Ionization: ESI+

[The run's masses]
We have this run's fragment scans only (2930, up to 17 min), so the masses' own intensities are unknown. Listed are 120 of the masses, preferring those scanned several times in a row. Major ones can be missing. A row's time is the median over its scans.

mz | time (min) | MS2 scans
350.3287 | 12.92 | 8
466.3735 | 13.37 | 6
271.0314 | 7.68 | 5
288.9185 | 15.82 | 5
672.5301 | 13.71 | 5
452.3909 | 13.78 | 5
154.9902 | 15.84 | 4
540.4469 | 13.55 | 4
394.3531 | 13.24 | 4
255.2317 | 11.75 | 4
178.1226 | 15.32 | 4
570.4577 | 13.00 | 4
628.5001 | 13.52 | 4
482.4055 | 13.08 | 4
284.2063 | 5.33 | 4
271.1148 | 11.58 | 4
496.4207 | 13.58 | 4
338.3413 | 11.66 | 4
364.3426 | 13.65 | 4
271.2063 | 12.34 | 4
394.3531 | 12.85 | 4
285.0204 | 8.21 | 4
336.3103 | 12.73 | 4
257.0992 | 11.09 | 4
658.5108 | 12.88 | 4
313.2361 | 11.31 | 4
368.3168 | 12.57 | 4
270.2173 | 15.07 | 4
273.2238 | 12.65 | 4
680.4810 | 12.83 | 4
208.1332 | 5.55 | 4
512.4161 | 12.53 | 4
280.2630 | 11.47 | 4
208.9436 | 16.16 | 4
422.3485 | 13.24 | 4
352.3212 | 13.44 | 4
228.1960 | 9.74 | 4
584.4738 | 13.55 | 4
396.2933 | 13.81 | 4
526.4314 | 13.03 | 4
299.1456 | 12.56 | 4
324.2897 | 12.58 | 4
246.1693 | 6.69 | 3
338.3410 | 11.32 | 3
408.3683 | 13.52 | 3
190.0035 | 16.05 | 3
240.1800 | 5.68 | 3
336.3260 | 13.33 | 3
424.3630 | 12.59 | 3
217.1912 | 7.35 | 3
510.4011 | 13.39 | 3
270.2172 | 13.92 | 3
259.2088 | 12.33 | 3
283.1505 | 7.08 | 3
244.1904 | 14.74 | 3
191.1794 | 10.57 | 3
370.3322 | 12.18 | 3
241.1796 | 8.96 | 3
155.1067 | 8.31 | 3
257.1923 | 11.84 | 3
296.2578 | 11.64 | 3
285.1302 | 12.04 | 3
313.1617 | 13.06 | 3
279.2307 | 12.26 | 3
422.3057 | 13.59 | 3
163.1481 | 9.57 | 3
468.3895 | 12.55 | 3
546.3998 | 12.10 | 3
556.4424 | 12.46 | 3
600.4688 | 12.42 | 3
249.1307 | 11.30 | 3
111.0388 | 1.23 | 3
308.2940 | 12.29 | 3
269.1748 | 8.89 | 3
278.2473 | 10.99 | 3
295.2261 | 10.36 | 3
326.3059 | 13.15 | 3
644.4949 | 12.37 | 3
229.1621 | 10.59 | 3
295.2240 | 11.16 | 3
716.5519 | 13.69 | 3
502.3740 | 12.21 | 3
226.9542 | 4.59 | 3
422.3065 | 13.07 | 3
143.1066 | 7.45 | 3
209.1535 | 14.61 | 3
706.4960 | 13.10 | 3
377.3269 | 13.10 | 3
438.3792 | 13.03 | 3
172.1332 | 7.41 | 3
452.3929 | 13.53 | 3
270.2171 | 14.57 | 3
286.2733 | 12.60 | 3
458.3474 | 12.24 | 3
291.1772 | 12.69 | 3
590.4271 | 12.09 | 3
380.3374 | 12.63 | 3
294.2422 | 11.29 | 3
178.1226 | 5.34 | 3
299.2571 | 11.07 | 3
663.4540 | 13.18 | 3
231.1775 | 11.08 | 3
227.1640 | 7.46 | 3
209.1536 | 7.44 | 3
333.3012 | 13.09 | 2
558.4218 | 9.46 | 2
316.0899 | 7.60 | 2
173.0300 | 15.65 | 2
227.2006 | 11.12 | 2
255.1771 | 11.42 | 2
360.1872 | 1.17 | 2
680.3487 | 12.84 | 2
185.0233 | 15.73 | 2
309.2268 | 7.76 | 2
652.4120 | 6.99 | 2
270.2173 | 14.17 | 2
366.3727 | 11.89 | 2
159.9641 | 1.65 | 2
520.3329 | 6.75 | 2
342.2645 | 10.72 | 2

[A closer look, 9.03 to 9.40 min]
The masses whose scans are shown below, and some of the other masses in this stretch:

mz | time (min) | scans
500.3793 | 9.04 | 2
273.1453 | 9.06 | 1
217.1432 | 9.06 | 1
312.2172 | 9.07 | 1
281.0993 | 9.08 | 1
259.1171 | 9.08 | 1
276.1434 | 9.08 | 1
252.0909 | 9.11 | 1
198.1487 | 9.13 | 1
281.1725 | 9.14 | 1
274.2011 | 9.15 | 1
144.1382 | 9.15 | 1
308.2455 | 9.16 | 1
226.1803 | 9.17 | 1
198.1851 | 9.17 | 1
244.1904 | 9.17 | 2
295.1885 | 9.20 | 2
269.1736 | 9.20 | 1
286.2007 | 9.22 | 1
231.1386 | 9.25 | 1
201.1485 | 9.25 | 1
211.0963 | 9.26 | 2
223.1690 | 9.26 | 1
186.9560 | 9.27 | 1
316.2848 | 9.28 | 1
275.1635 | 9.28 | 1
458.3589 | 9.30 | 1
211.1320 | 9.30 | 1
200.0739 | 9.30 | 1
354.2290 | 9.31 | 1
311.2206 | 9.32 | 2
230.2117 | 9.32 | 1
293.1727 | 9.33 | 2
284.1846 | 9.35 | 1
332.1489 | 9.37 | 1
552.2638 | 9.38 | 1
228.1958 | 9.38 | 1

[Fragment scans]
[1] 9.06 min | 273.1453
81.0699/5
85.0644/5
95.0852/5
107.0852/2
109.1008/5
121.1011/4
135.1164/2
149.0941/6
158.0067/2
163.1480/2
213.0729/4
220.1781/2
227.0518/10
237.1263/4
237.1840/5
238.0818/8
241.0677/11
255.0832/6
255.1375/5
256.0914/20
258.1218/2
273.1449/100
Composition C15H22NaO3+; not identified further. This ion alone may not settle the call.

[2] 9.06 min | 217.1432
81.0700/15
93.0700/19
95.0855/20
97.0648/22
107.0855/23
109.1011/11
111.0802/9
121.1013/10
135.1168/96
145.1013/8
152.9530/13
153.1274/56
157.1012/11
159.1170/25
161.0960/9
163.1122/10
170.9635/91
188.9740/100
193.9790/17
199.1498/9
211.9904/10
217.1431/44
Composition C11H21O4+; not identified further.
Assigned peaks:
81.0700 C6H9+ loss of C5H12O4
93.0700 C7H9+
95.0855 C7H11+ loss of C4H10O4
97.0648 C6H9O+ loss of C5H12O3
107.0855 C8H11+
109.1011 C8H13+ loss of C3H8O4
111.0802 C7H11O+ loss of C4H10O3
121.1013 C9H13+
135.1168 C10H15+
145.1013 C11H13+
153.1274 C10H17O+ loss of CH2O2 + H2O
163.1122 C11H15O+ loss of 3 H2O
217.1431 precursor

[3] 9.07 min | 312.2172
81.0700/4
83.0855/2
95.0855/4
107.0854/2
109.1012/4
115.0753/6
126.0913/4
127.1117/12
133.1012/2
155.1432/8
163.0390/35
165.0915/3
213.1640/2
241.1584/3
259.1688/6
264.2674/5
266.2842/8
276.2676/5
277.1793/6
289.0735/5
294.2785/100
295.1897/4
Best ion formula, uncertain: C17H30NO4+. Much of the strong signal is not assigned to this ion.

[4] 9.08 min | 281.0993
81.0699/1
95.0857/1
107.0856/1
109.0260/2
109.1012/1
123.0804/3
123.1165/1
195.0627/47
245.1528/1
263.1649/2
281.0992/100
Likely formula C12H18O6 ([M+Na]+, ion C12H18NaO6+).
Assigned peaks:
123.0804 C8H11O+ loss of C4H7NaO5
195.0627 C8H12NaO4+ loss of C4H6O2
281.0992 precursor
Candidates for C12H18O6 [M+Na]+, with the chance of each:
4,8,12-trimethyl-1,5,9-trioxacyclododecane-2,6,10-trione, CC1CC(=O)OC(C)CC(=O)OC(C)CC(=O)O1 (0.24)
3,8,12-trimethyl-1,5,9-trioxacyclododecane-2,6,10-trione, CC1CC(=O)OCC(C)C(=O)OC(C)CC(=O)O1 (0.06)
none of these (0.70)

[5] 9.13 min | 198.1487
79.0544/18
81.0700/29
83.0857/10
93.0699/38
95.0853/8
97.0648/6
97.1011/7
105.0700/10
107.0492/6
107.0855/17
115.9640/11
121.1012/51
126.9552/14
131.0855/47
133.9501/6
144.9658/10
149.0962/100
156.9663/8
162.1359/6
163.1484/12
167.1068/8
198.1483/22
Best ion formula, uncertain: C11H20NO2+.
Assigned peaks:
79.0544 C6H7+ loss of C5H13NO2
81.0700 C6H9+ loss of C5H11NO2
83.0857 C6H11+ loss of C5H9NO2
93.0699 C7H9+ loss of C4H11NO2
95.0853 C7H11+ loss of C4H9NO2
97.0648 C6H9O+ loss of C5H11NO
97.1011 C7H13+ loss of C4H7NO2
105.0700 C8H9+
107.0492 C7H7O+
107.0855 C8H11+ loss of C3H9NO2
121.1012 C9H13+ loss of C2H7NO2
131.0855 C10H11+
149.0962 C10H13O+
167.1068 C10H15O2+ loss of CH5N
198.1483 precursor

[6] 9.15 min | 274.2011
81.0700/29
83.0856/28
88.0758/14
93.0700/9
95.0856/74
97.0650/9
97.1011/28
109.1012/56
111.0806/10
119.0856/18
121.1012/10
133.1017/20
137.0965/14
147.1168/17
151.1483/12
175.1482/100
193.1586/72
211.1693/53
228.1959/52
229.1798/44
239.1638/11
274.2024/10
Composition C14H28NO4+; not identified further.
Assigned peaks:
81.0700 C6H9+ loss of C8H19NO4
83.0856 C6H11+ loss of C8H17NO4
93.0700 C7H9+
95.0856 C7H11+ loss of C7H17NO4
97.0650 C6H9O+ loss of C8H19NO3
97.1011 C7H13+ loss of C7H15NO4
109.1012 C8H13+ loss of C6H15NO4
111.0806 C7H11O+ loss of C7H17NO3
119.0856 C9H11+
121.1012 C9H13+
133.1017 C10H13+
137.0965 C9H13O+
147.1168 C11H15+
151.1483 C11H19+ loss of C3H9NO4
175.1482 C13H19+
193.1586 C13H21O+
211.1693 C13H23O2+ loss of CH5NO2
228.1959 C13H26NO2+ loss of CH2O2
229.1798 C13H25O3+ loss of CH3NO
239.1638 C14H23O3+ loss of H2O + NH3
274.2024 precursor

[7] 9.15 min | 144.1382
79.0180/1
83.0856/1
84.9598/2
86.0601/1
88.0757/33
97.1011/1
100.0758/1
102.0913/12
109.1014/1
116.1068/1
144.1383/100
Tentatively Octanamide, CCCCCCCC(N)=O (C8H17NO, [M+H]+).
Assigned peaks:
88.0757 C4H10NO+ loss of C4H8
102.0913 C5H12NO+ loss of C3H6
144.1383 precursor
Candidates for C8H17NO [M+H]+, with the chance of each:
Octanamide, CCCCCCCC(N)=O (0.66)
none of these (0.34)

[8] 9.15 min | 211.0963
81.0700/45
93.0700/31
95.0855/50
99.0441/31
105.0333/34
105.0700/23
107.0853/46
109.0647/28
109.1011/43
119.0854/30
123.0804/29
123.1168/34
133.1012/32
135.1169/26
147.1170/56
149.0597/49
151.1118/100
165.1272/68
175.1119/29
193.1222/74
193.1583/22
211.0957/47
Likely formula C11H14O4 ([M+H]+, ion C11H15O4+).
Assigned peaks:
81.0700 C6H9+ loss of C5H6O4
93.0700 C7H9+ loss of C4H6O4
95.0855 C7H11+ loss of C4H4O4
99.0441 C5H7O2+ loss of C6H8O2
105.0333 C7H5O+ loss of C4H10O3
105.0700 C8H9+ loss of C3H6O4
107.0853 C8H11+ loss of C3H4O4
109.0647 C7H9O+ loss of C4H6O3
109.1011 C8H13+ loss of C3H2O4
119.0854 C9H11+ loss of C2H4O4
123.0804 C8H11O+ loss of C3H4O3
123.1168 C9H15+ loss of C2O4
133.1012 C10H13+ loss of CH2O4
149.0597 C9H9O2+ loss of C2H6O2
211.0957 precursor

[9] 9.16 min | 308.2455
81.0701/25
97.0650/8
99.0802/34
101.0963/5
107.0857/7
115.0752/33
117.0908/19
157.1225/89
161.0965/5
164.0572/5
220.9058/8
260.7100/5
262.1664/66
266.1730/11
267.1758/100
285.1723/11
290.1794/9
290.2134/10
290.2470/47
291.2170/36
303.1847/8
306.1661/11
Fragments with one fitting formula: 107.0857 C8H11+, 101.0963 C6H13O+, 97.0650 C6H9O+, 81.0701 C6H9+.

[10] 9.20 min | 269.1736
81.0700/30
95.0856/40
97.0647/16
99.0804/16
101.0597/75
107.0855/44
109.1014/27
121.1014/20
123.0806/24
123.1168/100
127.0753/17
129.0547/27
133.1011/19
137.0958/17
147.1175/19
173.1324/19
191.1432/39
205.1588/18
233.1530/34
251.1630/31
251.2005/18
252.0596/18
Composition C15H25O4+; not identified further.
Assigned peaks:
81.0700 C6H9+ loss of C9H16O4
95.0856 C7H11+ loss of C8H14O4
97.0647 C6H9O+ loss of C9H16O3
99.0804 C6H11O+ loss of C9H14O3
101.0597 C5H9O2+ loss of C10H16O2
107.0855 C8H11+ loss of C7H14O4
109.1014 C8H13+ loss of C7H12O4
121.1014 C9H13+ loss of C6H12O4
123.0806 C8H11O+ loss of C7H14O3
123.1168 C9H15+ loss of C6H10O4
127.0753 C7H11O2+ loss of C8H14O2
129.0547 C6H9O3+ loss of C9H16O
133.1011 C10H13+ loss of C5H12O4
137.0958 C9H13O+ loss of C6H12O3
147.1175 C11H15+ loss of C4H10O4
173.1324 C13H17+
191.1432 C13H19O+ loss of C2H6O3
205.1588 C14H21O+ loss of CH2O2 + H2O
233.1530 C15H21O2+ loss of 2 H2O
251.1630 C15H23O3+ loss of H2O

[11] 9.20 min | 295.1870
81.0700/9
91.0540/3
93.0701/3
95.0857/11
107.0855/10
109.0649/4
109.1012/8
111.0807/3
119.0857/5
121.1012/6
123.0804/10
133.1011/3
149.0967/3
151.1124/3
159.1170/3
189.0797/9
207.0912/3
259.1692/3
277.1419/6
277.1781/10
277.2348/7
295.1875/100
Fragments with one fitting formula: 111.0807 C7H11O+, 109.1012 C8H13+, 95.0857 C7H11+, 93.0701 C7H9+, 91.0540 C7H7+, 81.0700 C6H9+.

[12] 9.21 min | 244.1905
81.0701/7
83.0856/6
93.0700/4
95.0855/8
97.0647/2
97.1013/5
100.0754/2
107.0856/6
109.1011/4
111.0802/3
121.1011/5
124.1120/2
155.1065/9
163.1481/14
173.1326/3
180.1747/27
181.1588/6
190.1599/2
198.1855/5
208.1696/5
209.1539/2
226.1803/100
Likely formula C13H25NO3 ([M+H]+, ion C13H26NO3+). Likely class: Fatty Acyls.
Assigned peaks:
81.0701 C6H9+ loss of C7H17NO3
83.0856 C6H11+ loss of C7H15NO3
93.0700 C7H9+
95.0855 C7H11+ loss of C6H15NO3
97.1013 C7H13+ loss of C6H13NO3
107.0856 C8H11+
121.1011 C9H13+
155.1065 C9H15O2+ loss of C4H11NO
163.1481 C12H19+
180.1747 C12H22N+ loss of CH2O2 + H2O
181.1588 C12H21O+ loss of CH5NO2
198.1855 C12H24NO+ loss of CH2O2
208.1696 C13H22NO+ loss of 2 H2O
226.1803 C13H24NO2+ loss of H2O
Candidates for C13H25NO3 [M+H]+, with the chance of each:
13-amino-13-oxotridecanoic acid, NC(=O)CCCCCCCCCCCC(=O)O (in silico) (0.21)
none of these (0.79)

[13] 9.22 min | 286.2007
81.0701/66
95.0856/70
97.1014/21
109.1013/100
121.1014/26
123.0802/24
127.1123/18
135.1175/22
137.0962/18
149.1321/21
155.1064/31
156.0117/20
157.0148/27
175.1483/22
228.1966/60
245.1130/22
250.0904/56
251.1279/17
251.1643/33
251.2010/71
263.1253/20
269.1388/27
Composition C15H28NO4+; not identified further.
Assigned peaks:
81.0701 C6H9+
95.0856 C7H11+ loss of C8H17NO4
97.1014 C7H13+ loss of C8H15NO4
109.1013 C8H13+ loss of C7H15NO4
121.1014 C9H13+ loss of C6H15NO4
123.0802 C8H11O+ loss of C7H17NO3
127.1123 C8H15O+ loss of C7H13NO3
135.1175 C10H15+ loss of C5H13NO4
137.0962 C9H13O+ loss of C6H15NO3
149.1321 C11H17+ loss of C4H11NO4
155.1064 C9H15O2+ loss of C6H13NO2
175.1483 C13H19+
228.1966 C13H26NO2+ loss of C2H2O2
251.1643 C15H23O3+ loss of H2O + NH3

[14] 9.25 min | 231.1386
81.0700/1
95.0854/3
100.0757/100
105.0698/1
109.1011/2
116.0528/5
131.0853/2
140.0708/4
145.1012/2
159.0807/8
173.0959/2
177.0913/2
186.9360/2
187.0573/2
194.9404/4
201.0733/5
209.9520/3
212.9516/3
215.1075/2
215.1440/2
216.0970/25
Best ion formula, uncertain: C15H19O2+. Possibly formed in the source. Much of the strong signal is not assigned to this ion.

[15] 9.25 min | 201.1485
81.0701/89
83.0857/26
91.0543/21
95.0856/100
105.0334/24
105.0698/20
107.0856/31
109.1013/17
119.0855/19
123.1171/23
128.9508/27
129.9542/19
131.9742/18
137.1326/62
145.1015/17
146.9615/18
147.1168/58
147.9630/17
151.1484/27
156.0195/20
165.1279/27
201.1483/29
Likely formula C11H20O3 ([M+H]+, ion C11H21O3+).
Assigned peaks:
81.0701 C6H9+ loss of C5H12O3
83.0857 C6H11+ loss of C5H10O3
91.0543 C7H7+
95.0856 C7H11+ loss of C4H10O3
105.0698 C8H9+
107.0856 C8H11+
109.1013 C8H13+ loss of C3H8O3
119.0855 C9H11+
123.1171 C9H15+ loss of C2H6O3
137.1326 C10H17+ loss of CH2O2 + H2O
147.1168 C11H15+ loss of 3 H2O
165.1279 C11H17O+ loss of 2 H2O
201.1483 precursor
Candidates for C11H20O3 [M+H]+, with the chance of each:
9-acetyl pelargonic acid, CC(=O)CCCCCCCCC(=O)O (0.26)
none of these (0.74)

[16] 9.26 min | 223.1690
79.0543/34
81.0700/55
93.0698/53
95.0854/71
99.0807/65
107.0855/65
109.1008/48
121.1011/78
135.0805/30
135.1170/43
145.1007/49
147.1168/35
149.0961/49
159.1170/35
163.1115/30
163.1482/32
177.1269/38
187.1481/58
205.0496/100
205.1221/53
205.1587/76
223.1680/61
Likely formula C14H22O2 ([M+H]+, ion C14H23O2+).
Assigned peaks:
79.0543 C6H7+ loss of C8H16O2
81.0700 C6H9+ loss of C8H14O2
93.0698 C7H9+ loss of C7H14O2
95.0854 C7H11+ loss of C7H12O2
99.0807 C6H11O+ loss of C8H12O
107.0855 C8H11+ loss of C6H12O2
109.1008 C8H13+ loss of C6H10O2
121.1011 C9H13+ loss of C5H10O2
135.0805 C9H11O+ loss of C5H12O
135.1170 C10H15+ loss of C4H8O2
145.1007 C11H13+
147.1168 C11H15+ loss of C3H8O2
149.0961 C10H13O+ loss of C4H10O
159.1170 C12H15+
163.1115 C11H15O+ loss of C3H8O
163.1482 C12H19+ loss of C2H4O2
177.1269 C12H17O+ loss of C2H6O
187.1481 C14H19+ loss of 2 H2O
205.1587 C14H21O+ loss of H2O
223.1680 precursor

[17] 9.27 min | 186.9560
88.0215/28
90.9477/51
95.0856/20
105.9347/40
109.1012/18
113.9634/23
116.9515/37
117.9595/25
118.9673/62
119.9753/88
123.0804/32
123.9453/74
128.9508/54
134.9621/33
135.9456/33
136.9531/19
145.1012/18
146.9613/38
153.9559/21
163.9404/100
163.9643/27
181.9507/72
Reads as inorganic or metal-containing ion.

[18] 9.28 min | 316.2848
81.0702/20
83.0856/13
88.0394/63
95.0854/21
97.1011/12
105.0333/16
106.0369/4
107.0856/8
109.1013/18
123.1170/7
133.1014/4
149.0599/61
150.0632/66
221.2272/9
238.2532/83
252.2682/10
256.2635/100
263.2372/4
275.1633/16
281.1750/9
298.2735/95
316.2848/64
Composition C18H38NO3+; not identified further. This scan alone may not settle the call.
Assigned peaks:
81.0702 C6H9+
83.0856 C6H11+
88.0394 C3H6NO2+
95.0854 C7H11+
97.1011 C7H13+
107.0856 C8H11+
109.1013 C8H13+
123.1170 C9H15+
133.1014 C10H13+
221.2272 C16H29+
238.2532 C16H32N+ loss of C2H6O3
252.2682 C17H34N+ loss of CH2O2 + H2O
256.2635 C16H34NO+ loss of C2H4O2
263.2372 C18H31O+ loss of 2 H2O + NH3
298.2735 C18H36NO2+ loss of H2O
316.2848 precursor

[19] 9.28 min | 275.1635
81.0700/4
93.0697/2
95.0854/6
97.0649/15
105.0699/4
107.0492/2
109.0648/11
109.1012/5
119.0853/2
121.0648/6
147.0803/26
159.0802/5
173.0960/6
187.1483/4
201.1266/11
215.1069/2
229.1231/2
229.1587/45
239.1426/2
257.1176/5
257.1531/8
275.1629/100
Composition C17H23O3+; not identified further.
Assigned peaks:
81.0700 C6H9+ loss of C11H14O3
93.0697 C7H9+ loss of C10H14O3
95.0854 C7H11+ loss of C10H12O3
97.0649 C6H9O+ loss of C11H14O2
105.0699 C8H9+ loss of C9H14O3
107.0492 C7H7O+ loss of C10H16O2
109.0648 C7H9O+ loss of C10H14O2
109.1012 C8H13+ loss of C9H10O3
119.0853 C9H11+ loss of C8H12O3
121.0648 C8H9O+ loss of C9H14O2
147.0803 C10H11O+ loss of C7H12O2
159.0802 C11H11O+ loss of C6H12O2
173.0960 C12H13O+ loss of C5H10O2
187.1483 C14H19+ loss of C3H4O3
201.1266 C14H17O+ loss of C3H6O2
215.1069 C14H15O2+ loss of C3H8O
229.1231 C15H17O2+ loss of C2H6O
229.1587 C16H21O+ loss of CH2O2
239.1426 C17H19O+ loss of 2 H2O
257.1531 C17H21O2+ loss of H2O
275.1629 precursor

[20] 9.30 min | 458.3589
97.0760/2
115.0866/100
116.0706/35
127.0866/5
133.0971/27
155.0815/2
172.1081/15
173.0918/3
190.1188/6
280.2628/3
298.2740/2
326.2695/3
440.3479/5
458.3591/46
Likely formula C24H47N3O5 ([M+H]+, ion C24H48N3O5+).
Assigned peaks:
115.0866 C5H11N2O+
116.0706 C5H10NO2+
127.0866 C6H11N2O+
133.0971 C5H13N2O2+
172.1081 C7H14N3O2+
190.1188 C7H16N3O3+
440.3479 C24H46N3O4+ loss of H2O
458.3591 precursor
Candidates for C24H47N3O5 [M+H]+, with the chance of each:
CCCCCCCCCCCCCCC(O)CC(=O)NCC(=O)NC(CCCN)C(=O)O (in silico) (0.22)
none of these (0.78)

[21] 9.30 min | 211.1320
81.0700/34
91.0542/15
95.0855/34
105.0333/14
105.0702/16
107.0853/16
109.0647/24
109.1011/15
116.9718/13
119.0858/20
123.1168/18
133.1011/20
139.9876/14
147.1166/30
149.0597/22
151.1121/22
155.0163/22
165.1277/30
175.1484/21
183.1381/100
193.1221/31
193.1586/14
Composition C12H19O3+; not identified further.
Assigned peaks:
81.0700 C6H9+ loss of C6H10O3
91.0542 C7H7+ loss of C5H12O3
95.0855 C7H11+ loss of C5H8O3
105.0333 C7H5O+
105.0702 C8H9+ loss of C4H10O3
107.0853 C8H11+ loss of C4H8O3
109.0647 C7H9O+ loss of C5H10O2
109.1011 C8H13+ loss of C4H6O3
119.0858 C9H11+ loss of C3H8O3
123.1168 C9H15+ loss of C3H4O3
133.1011 C10H13+ loss of C2H6O3
147.1166 C11H15+ loss of CH2O2 + H2O
149.0597 C9H9O2+
151.1121 C10H15O+ loss of C2H4O2
165.1277 C11H17O+ loss of CH2O2
183.1381 C11H19O2+ loss of CO
193.1221 C12H17O2+ loss of H2O

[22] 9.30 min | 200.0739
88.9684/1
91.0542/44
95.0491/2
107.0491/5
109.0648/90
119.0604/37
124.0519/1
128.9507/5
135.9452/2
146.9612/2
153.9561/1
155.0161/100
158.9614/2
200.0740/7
Composition C9H14NO2S+; not identified further.
Assigned peaks:
91.0542 C7H7+ loss of C2H7NO2S
107.0491 C7H7O+ loss of C2H7NOS
109.0648 C7H9O+ loss of C2H5NOS
155.0161 C7H7O2S+ loss of C2H7N
200.0740 precursor

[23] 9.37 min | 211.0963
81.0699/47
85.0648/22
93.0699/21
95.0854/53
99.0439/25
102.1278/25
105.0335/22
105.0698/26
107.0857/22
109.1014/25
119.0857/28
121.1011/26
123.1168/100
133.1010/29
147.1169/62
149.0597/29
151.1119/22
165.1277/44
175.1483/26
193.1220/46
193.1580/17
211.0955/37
Composition C11H15O4+; not identified further.
Assigned peaks:
81.0699 C6H9+ loss of C5H6O4
85.0648 C5H9O+ loss of C6H6O3
93.0699 C7H9+ loss of C4H6O4
95.0854 C7H11+ loss of C4H4O4
99.0439 C5H7O2+ loss of C6H8O2
105.0335 C7H5O+ loss of C4H10O3
105.0698 C8H9+ loss of C3H6O4
107.0857 C8H11+ loss of C3H4O4
109.1014 C8H13+ loss of C3H2O4
119.0857 C9H11+ loss of C2H4O4
121.1011 C9H13+ loss of C2H2O4
123.1168 C9H15+ loss of C2O4
133.1010 C10H13+ loss of CH2O4
149.0597 C9H9O2+ loss of C2H6O2
211.0955 precursor

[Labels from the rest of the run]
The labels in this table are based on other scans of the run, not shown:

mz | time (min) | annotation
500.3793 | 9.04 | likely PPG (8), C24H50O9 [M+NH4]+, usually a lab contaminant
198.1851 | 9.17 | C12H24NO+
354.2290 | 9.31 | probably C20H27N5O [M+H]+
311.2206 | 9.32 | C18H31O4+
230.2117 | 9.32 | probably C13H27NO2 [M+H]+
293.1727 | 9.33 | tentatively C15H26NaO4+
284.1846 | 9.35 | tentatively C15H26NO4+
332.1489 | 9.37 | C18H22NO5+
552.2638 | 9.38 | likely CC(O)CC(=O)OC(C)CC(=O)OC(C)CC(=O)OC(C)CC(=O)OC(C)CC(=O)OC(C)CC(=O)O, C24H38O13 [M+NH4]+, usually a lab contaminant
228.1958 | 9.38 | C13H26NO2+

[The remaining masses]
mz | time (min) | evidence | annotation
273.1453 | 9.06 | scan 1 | probably C15H22NaO3+
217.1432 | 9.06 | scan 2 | C11H21O4+
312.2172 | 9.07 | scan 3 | tentatively C17H30NO4+ (the spectrum may be mixed)
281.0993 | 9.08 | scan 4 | probably C12H18O6 [M+Na]+
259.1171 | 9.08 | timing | probably [M+H]+ of the molecule that gives 281.0993 (C12H18O6)
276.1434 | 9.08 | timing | probably [M+NH4]+ of the molecule that gives 281.0993 (C12H18O6)
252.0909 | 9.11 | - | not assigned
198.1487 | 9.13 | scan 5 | tentatively C11H20NO2+
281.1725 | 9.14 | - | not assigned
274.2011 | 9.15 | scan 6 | C14H28NO4+
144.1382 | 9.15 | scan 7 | tentatively Octanamide, C8H17NO [M+H]+
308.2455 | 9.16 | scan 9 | not assigned
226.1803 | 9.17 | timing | probably [M+H-H2O]+ of the molecule that gives 244.1904 (C13H25NO3)
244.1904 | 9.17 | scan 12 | probably C13H25NO3 [M+H]+
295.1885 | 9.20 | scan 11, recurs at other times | not assigned (perhaps background, or a peak's tail)
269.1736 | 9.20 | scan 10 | C15H25O4+
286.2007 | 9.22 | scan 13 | C15H28NO4+
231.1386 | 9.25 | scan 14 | tentatively C15H19O2+ (the spectrum may be mixed)
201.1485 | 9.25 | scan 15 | probably C11H20O3 [M+H]+
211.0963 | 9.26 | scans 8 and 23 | probably C11H14O4 [M+H]+
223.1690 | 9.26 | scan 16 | probably C14H22O2 [M+H]+
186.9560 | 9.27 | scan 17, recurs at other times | probably an inorganic or metal-containing ion (perhaps background, or a peak's tail)
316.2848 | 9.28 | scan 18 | probably C18H38NO3+
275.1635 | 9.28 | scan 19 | C17H23O3+
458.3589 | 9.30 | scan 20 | probably C24H47N3O5 [M+H]+
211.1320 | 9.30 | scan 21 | C12H19O3+
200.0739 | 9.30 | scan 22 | C9H14NO2S+

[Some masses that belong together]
- At 9.08 min, 3 masses probably come from one molecule, C12H18O6: 281.0993 [M+Na]+, 259.1171 [M+H]+ and 276.1434 [M+NH4]+.
- At 9.17 min, 2 masses probably come from one molecule, C13H25NO3: 244.1904 [M+H]+ and 226.1803 [M+H-H2O]+.